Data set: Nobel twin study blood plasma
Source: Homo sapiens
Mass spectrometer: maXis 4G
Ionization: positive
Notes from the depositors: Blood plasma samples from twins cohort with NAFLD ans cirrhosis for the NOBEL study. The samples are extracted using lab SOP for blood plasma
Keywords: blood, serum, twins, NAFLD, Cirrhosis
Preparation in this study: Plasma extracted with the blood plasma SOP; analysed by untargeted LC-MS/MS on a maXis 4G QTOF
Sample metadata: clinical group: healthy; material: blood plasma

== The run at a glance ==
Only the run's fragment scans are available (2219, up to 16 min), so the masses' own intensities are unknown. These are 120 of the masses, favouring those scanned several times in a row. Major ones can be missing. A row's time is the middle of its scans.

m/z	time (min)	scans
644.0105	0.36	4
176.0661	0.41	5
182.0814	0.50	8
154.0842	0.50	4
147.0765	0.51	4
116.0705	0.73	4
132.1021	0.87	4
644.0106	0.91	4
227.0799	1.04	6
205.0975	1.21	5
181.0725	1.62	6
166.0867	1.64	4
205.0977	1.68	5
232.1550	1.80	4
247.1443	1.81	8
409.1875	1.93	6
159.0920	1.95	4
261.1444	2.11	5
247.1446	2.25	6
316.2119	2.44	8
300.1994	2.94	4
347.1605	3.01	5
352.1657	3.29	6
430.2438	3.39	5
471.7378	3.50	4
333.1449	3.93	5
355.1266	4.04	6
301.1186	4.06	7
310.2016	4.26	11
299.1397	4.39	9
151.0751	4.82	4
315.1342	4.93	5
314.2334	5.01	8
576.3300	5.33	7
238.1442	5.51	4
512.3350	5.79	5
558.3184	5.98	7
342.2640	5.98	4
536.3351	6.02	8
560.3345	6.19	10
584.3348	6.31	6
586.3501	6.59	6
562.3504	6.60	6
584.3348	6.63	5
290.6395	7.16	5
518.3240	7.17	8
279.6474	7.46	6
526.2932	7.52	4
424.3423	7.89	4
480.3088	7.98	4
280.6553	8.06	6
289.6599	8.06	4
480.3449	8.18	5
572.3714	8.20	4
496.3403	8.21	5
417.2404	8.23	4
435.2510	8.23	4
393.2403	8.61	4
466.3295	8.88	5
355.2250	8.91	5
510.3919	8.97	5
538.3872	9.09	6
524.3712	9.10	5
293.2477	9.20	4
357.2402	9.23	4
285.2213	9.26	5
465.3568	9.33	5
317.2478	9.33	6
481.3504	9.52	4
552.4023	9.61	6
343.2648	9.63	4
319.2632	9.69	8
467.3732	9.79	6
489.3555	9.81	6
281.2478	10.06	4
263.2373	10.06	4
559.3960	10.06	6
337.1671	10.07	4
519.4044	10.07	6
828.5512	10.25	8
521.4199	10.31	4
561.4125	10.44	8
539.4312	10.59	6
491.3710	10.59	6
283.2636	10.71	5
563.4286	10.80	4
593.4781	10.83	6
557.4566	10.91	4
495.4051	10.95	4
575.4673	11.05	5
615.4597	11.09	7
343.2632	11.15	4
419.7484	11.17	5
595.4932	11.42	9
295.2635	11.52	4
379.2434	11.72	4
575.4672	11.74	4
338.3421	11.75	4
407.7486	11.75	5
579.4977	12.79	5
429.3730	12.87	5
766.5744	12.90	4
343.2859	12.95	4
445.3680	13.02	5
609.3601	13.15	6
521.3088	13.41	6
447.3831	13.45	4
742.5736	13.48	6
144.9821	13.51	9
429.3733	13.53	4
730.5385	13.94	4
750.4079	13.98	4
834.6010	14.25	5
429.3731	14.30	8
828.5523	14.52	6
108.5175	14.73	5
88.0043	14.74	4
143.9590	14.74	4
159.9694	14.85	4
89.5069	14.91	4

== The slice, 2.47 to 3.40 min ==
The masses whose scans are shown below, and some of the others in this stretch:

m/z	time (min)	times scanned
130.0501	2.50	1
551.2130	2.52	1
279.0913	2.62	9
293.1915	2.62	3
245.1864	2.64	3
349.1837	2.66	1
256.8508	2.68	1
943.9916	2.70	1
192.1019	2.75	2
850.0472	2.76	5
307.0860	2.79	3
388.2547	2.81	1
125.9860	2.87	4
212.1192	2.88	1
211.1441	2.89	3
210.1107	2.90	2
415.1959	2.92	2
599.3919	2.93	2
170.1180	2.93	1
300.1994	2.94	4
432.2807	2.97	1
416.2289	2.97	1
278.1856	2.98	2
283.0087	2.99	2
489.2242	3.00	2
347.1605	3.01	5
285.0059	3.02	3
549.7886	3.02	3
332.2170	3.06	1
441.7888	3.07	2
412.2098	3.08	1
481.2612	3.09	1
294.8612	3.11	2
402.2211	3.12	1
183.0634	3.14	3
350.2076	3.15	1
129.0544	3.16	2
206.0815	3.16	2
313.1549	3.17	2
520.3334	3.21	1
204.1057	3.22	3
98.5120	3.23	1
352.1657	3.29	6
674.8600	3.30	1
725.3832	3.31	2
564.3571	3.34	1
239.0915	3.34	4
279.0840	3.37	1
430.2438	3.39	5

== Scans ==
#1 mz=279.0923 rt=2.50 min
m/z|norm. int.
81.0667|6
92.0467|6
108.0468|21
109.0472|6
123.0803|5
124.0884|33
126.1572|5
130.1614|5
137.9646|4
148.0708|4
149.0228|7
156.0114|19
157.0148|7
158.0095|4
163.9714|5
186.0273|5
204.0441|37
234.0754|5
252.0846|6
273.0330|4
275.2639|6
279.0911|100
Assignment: Not annotated.

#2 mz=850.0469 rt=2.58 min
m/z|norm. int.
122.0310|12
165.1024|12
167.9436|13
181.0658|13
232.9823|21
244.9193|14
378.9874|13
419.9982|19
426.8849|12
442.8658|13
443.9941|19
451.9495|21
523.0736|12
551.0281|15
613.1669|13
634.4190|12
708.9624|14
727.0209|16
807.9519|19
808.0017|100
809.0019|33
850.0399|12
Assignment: Losses from the precursor: C3H6 to 808.0017. By mass alone: 165.1024 C9H13N2O+.

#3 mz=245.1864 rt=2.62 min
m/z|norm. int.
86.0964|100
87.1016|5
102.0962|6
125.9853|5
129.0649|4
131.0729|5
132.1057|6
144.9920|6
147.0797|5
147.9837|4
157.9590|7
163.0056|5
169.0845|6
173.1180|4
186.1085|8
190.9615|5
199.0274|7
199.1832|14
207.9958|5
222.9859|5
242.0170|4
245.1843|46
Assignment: Ion C12H25N2O3+, likely [M+H]+ of C12H24N2O3; structure open. (p = 0.90). Likely class: Carboxylic acids and derivatives.
Structure candidates for C12H24N2O3 [M+H]+, most likely first: 26% Leucylleucine, CC(C)CC(N)C(=O)NC(CC(C)C)C(=O)O; 11% H-Leu-Ile-OH, CCC(C)C(NC(=O)C(N)CC(C)C)C(=O)O; 5% H-Ile-Leu-OH, CCC(C)C(N)C(=O)NC(CC(C)C)C(=O)O; 3% Isoleucylisoleucine, CCC(C)C(N)C(=O)NC(C(=O)O)C(C)CC; 55% other
Fragment ions: 245.1843: precursor; 173.1180: C9H17O3+; 86.0964: C5H12N+

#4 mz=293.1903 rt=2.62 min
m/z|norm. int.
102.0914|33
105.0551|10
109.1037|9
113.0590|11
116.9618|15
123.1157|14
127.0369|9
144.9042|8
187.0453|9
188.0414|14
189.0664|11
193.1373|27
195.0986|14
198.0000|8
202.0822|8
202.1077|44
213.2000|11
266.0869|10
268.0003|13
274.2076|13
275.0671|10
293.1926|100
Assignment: By mass alone: 105.0551 C4H9O3+, 102.0914 C5H12NO+.

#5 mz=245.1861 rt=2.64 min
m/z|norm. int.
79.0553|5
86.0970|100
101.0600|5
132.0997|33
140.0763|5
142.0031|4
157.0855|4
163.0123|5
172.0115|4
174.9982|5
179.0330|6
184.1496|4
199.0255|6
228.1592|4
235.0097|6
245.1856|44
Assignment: Ion C12H25N2O3+, likely [M+H]+ of C12H24N2O3; structure open. (p = 0.91).
Structure candidates for C12H24N2O3 [M+H]+, most likely first: 22% Leucylleucine, CC(C)CC(N)C(=O)NC(CC(C)C)C(=O)O; 9% H-Leu-Ile-OH, CCC(C)C(NC(=O)C(N)CC(C)C)C(=O)O; 3% H-Ile-Leu-OH, CCC(C)C(N)C(=O)NC(CC(C)C)C(=O)O; 66% other
Fragment ions: 228.1592: C12H22NO3+; 157.0855: C8H13O3+; 101.0600: C5H9O2+; 86.0970: C5H12N+; 79.0553: C6H7+

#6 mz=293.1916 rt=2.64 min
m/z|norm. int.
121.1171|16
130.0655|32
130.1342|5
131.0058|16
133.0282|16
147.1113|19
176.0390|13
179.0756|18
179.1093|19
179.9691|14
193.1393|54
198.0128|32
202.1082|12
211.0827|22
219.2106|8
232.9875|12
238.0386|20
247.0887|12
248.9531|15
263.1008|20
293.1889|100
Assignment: By mass alone: 130.1342 C6H16N3+.

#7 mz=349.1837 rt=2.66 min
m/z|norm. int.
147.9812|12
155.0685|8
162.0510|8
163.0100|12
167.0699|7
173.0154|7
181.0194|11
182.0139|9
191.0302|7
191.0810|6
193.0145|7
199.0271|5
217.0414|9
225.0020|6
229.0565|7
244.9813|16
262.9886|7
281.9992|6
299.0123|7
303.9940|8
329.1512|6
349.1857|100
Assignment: Best ion formula, uncertain: C14H30NaO8+. This ion alone may not settle the call.

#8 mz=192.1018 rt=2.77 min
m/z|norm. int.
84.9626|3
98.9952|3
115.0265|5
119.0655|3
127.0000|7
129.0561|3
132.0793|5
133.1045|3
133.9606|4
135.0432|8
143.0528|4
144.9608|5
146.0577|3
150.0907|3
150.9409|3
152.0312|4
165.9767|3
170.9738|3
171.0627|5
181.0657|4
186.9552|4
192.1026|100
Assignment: Best ion formula, uncertain: C11H14NO2+.

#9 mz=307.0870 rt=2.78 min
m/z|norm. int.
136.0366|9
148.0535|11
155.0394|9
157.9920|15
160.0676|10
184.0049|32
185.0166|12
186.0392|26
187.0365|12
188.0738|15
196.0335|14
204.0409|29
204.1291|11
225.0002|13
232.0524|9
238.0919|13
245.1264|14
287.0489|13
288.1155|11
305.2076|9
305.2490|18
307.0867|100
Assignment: Ion formula C13H15N4O3S+; adduct and structure open. A better scan would help confirm this.

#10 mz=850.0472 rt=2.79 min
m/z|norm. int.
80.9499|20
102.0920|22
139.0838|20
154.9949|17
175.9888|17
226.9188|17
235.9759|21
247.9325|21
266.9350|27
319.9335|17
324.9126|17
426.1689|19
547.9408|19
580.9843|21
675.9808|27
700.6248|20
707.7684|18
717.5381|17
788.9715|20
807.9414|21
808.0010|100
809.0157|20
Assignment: Losses from the precursor: C3H6 to 808.0010. By mass alone: 102.0920 C5H12NO+.

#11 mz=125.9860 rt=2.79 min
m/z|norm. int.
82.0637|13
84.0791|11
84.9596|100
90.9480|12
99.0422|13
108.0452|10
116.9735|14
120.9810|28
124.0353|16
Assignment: Likely inorganic or metal-containing ion. A better scan would help confirm this. (p = 0.74)

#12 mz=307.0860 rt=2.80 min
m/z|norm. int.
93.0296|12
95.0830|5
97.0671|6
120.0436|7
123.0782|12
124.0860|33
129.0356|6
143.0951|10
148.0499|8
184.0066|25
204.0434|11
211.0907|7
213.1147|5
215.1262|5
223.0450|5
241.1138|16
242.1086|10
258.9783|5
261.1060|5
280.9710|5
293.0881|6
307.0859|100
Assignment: Ion C13H15N4O3S+, likely [M+H]+ of C13H14N4O3S; structure open.

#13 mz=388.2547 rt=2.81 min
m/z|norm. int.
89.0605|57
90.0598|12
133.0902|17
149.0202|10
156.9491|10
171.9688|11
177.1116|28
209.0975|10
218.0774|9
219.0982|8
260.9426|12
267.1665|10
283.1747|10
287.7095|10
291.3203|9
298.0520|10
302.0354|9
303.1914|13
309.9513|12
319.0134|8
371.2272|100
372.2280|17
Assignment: [M+NH4]+ of C16H34O9, probably Octaethylene glycol, OCCOCCOCCOCCOCCOCCOCCOCCO. (p = 0.82).
Structure candidates for C16H34O9 [M+NH4]+, most likely first: 82% Octaethylene glycol, OCCOCCOCCOCCOCCOCCOCCOCCO; 18% other
Fragment ions: 371.2272: C16H35O9+; 283.1747: C12H27O7+ (piece *OCCOCCOCCOCCOCCOCCO); 177.1116: C8H17O4+ (piece *CCOCCOCCOCCO); 89.0605: C4H9O2+ (piece *CCOCCO)

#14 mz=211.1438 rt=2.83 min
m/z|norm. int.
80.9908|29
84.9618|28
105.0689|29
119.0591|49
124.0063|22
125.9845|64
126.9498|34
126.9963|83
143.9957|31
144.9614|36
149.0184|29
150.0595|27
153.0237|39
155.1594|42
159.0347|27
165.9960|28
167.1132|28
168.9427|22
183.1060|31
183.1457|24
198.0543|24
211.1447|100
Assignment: Ion formula C11H19N2O2+; adduct and structure open. A better scan would help confirm this. Much of the strong signal is not assigned to this ion.

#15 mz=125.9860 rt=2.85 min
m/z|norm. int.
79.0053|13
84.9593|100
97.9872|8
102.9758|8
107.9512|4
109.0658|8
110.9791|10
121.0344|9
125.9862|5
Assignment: Likely inorganic or metal-containing ion. (p = 0.80)

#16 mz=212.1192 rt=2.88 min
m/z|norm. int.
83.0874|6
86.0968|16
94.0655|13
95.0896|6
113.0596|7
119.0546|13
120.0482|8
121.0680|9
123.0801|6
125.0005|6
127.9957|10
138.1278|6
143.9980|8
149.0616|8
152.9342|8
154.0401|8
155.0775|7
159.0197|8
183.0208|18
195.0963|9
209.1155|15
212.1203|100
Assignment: By mass alone: 138.1278 C9H16N+, 94.0655 C6H8N+, 86.0968 C5H12N+.

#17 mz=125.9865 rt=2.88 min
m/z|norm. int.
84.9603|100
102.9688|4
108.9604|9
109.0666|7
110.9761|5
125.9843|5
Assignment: Likely inorganic or metal-containing ion. (p = 0.80)

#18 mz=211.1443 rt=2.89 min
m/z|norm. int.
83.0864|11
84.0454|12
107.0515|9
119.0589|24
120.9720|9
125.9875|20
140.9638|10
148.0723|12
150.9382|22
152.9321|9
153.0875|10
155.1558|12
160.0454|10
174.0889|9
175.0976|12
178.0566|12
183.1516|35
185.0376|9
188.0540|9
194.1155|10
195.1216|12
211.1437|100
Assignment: Best ion formula, uncertain: C11H19N2O2+.

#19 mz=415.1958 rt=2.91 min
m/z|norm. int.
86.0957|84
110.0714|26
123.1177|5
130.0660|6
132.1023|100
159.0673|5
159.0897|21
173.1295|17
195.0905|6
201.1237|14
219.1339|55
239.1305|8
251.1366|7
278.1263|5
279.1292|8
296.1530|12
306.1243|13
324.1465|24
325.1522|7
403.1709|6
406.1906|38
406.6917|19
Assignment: By mass alone: 132.1023 C6H14NO2+, 110.0714 C5H8N3+.

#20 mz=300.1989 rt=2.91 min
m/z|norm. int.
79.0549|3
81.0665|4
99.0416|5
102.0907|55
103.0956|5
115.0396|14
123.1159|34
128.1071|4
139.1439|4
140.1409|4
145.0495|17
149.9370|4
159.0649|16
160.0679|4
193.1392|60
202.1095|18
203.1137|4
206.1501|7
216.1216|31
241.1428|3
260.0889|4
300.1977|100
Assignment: By mass alone: 128.1071 C7H14NO+.

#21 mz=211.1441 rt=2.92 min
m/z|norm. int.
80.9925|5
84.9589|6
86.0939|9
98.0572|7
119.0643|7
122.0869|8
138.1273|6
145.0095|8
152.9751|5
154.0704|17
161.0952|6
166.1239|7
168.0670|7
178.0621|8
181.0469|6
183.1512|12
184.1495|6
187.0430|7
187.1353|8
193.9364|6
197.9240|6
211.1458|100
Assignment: Best ion formula, uncertain: C11H19N2O2+.

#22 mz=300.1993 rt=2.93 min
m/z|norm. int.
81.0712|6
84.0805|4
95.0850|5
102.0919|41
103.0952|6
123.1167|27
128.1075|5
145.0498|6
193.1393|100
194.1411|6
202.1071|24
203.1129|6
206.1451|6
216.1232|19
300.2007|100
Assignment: By mass alone: 123.1167 C9H15+, 102.0919 C5H12NO+.

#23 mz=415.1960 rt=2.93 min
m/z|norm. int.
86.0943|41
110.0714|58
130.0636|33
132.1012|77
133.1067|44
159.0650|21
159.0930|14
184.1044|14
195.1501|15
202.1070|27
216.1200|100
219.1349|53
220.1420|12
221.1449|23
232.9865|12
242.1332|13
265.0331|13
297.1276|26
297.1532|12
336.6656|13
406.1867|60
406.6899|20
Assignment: By mass alone: 110.0714 C5H8N3+.

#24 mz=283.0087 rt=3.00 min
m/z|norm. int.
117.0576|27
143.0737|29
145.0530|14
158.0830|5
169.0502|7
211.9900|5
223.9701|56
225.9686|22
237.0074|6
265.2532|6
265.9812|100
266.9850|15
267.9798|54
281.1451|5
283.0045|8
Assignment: Ion C11H12BrN2O2+, likely [M+H]+ of C11H11BrN2O2; structure open. (p = 0.93).
Structure candidates for C11H11BrN2O2 [M+H]+, most likely first: 16% 5-Bromo-tryptophan, NC(Cc1c[nH]c2ccc(Br)cc12)C(=O)O; 16% 2-amino-3-(6-bromo-1H-indol-3-yl)propanoic acid, NC(Cc1c[nH]c2cc(Br)ccc12)C(=O)O; 68% other
Fragment ions: 265.9812: C11H9BrNO2+; 223.9701: C9H7BrNO+; 145.0530: C9H7NO+•; 143.0737: C10H9N+•; 117.0576: C8H7N+•

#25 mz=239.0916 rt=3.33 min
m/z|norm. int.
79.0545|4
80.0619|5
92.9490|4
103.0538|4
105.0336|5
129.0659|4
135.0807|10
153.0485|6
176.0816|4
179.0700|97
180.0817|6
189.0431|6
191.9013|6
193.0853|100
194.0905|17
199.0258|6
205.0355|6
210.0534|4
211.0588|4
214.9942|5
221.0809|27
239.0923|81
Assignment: Ion C12H15O5+, likely [M+H]+ of C12H14O5; structure open. (p = 0.92).
Structure candidates for C12H14O5 [M+H]+, most likely first: 14% 3-carboxy-4-methyl-5-propylene-2-furanpropanoic acid, CC=Cc1oc(CCC(=O)O)c(C(=O)O)c1C; 4% 3,4-dimethyl-5-carboxyethyl-2-furanacrylic acid, Cc1c(C=CC(=O)O)oc(CCC(=O)O)c1C; 82% other
Fragment ions: 239.0923: precursor; 221.0809: C12H13O4+; 193.0853: C11H13O3+; 179.0700: C10H11O3+; 135.0807: C9H11O+; 105.0336: C7H5O+; 103.0538: C8H7+; 79.0545: C6H7+

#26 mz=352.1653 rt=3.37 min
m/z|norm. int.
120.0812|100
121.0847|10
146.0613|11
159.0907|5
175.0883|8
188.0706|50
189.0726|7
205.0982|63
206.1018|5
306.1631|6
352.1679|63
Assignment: C20H21N3O3, seen as [M+H]+. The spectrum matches H-phe-trp-oh, NC(Cc1ccccc1)C(=O)NC(Cc1c[nH]c2ccccc12)C(=O)O (MSI level 2).
Fragment ions: 352.1679: precursor; 205.0982: C11H13N2O2+ (piece *NC(Cc1c[nH]c2ccccc12)C(=O)O); 188.0706: C11H10NO2+ (piece *C(Cc1c[nH]c2ccccc12)C(=O)O); 120.0812: C8H10N+ phenylalanine immonium

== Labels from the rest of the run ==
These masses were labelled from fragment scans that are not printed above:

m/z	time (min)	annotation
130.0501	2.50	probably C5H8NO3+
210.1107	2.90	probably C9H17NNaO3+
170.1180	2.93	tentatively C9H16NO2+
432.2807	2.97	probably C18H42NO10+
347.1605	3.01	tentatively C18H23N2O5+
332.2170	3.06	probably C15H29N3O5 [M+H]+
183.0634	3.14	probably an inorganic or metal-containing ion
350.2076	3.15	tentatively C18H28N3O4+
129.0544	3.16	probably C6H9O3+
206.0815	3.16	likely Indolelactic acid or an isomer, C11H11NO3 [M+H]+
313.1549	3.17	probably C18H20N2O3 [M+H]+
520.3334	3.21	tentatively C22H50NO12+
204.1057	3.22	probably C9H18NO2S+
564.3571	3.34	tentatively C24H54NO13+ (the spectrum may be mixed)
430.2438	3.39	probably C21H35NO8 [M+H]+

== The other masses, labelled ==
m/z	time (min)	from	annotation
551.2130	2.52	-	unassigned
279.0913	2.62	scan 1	unassigned
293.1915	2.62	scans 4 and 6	unassigned
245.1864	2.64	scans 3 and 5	probably C12H24N2O3 [M+H]+
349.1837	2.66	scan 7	tentatively C14H30NaO8+
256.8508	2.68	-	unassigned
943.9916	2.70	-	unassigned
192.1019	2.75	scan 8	tentatively C11H14NO2+
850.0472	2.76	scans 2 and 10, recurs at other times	unassigned (perhaps background, or a peak's tail)
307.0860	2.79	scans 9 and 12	probably C13H14N4O3S [M+H]+
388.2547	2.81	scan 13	likely Octaethylene glycol, C16H34O9 [M+NH4]+, usually a lab contaminant
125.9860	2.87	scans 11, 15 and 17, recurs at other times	probably an inorganic or metal-containing ion (perhaps background, or a peak's tail)
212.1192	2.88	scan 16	unassigned
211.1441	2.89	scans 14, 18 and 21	probably C11H19N2O2+ (the spectrum may be mixed)
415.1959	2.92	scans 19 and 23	unassigned
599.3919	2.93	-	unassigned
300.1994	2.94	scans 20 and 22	unassigned
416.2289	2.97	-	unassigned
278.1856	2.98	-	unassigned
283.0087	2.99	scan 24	probably C11H11BrN2O2 [M+H]+
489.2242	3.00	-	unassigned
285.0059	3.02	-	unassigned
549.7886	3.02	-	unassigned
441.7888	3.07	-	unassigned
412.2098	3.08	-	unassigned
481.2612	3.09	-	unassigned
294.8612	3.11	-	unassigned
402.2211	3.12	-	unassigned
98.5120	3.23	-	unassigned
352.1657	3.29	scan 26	putatively H-phe-trp-oh, C20H21N3O3 [M+H]+
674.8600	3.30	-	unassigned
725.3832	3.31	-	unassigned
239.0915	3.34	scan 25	probably C12H14O5 [M+H]+
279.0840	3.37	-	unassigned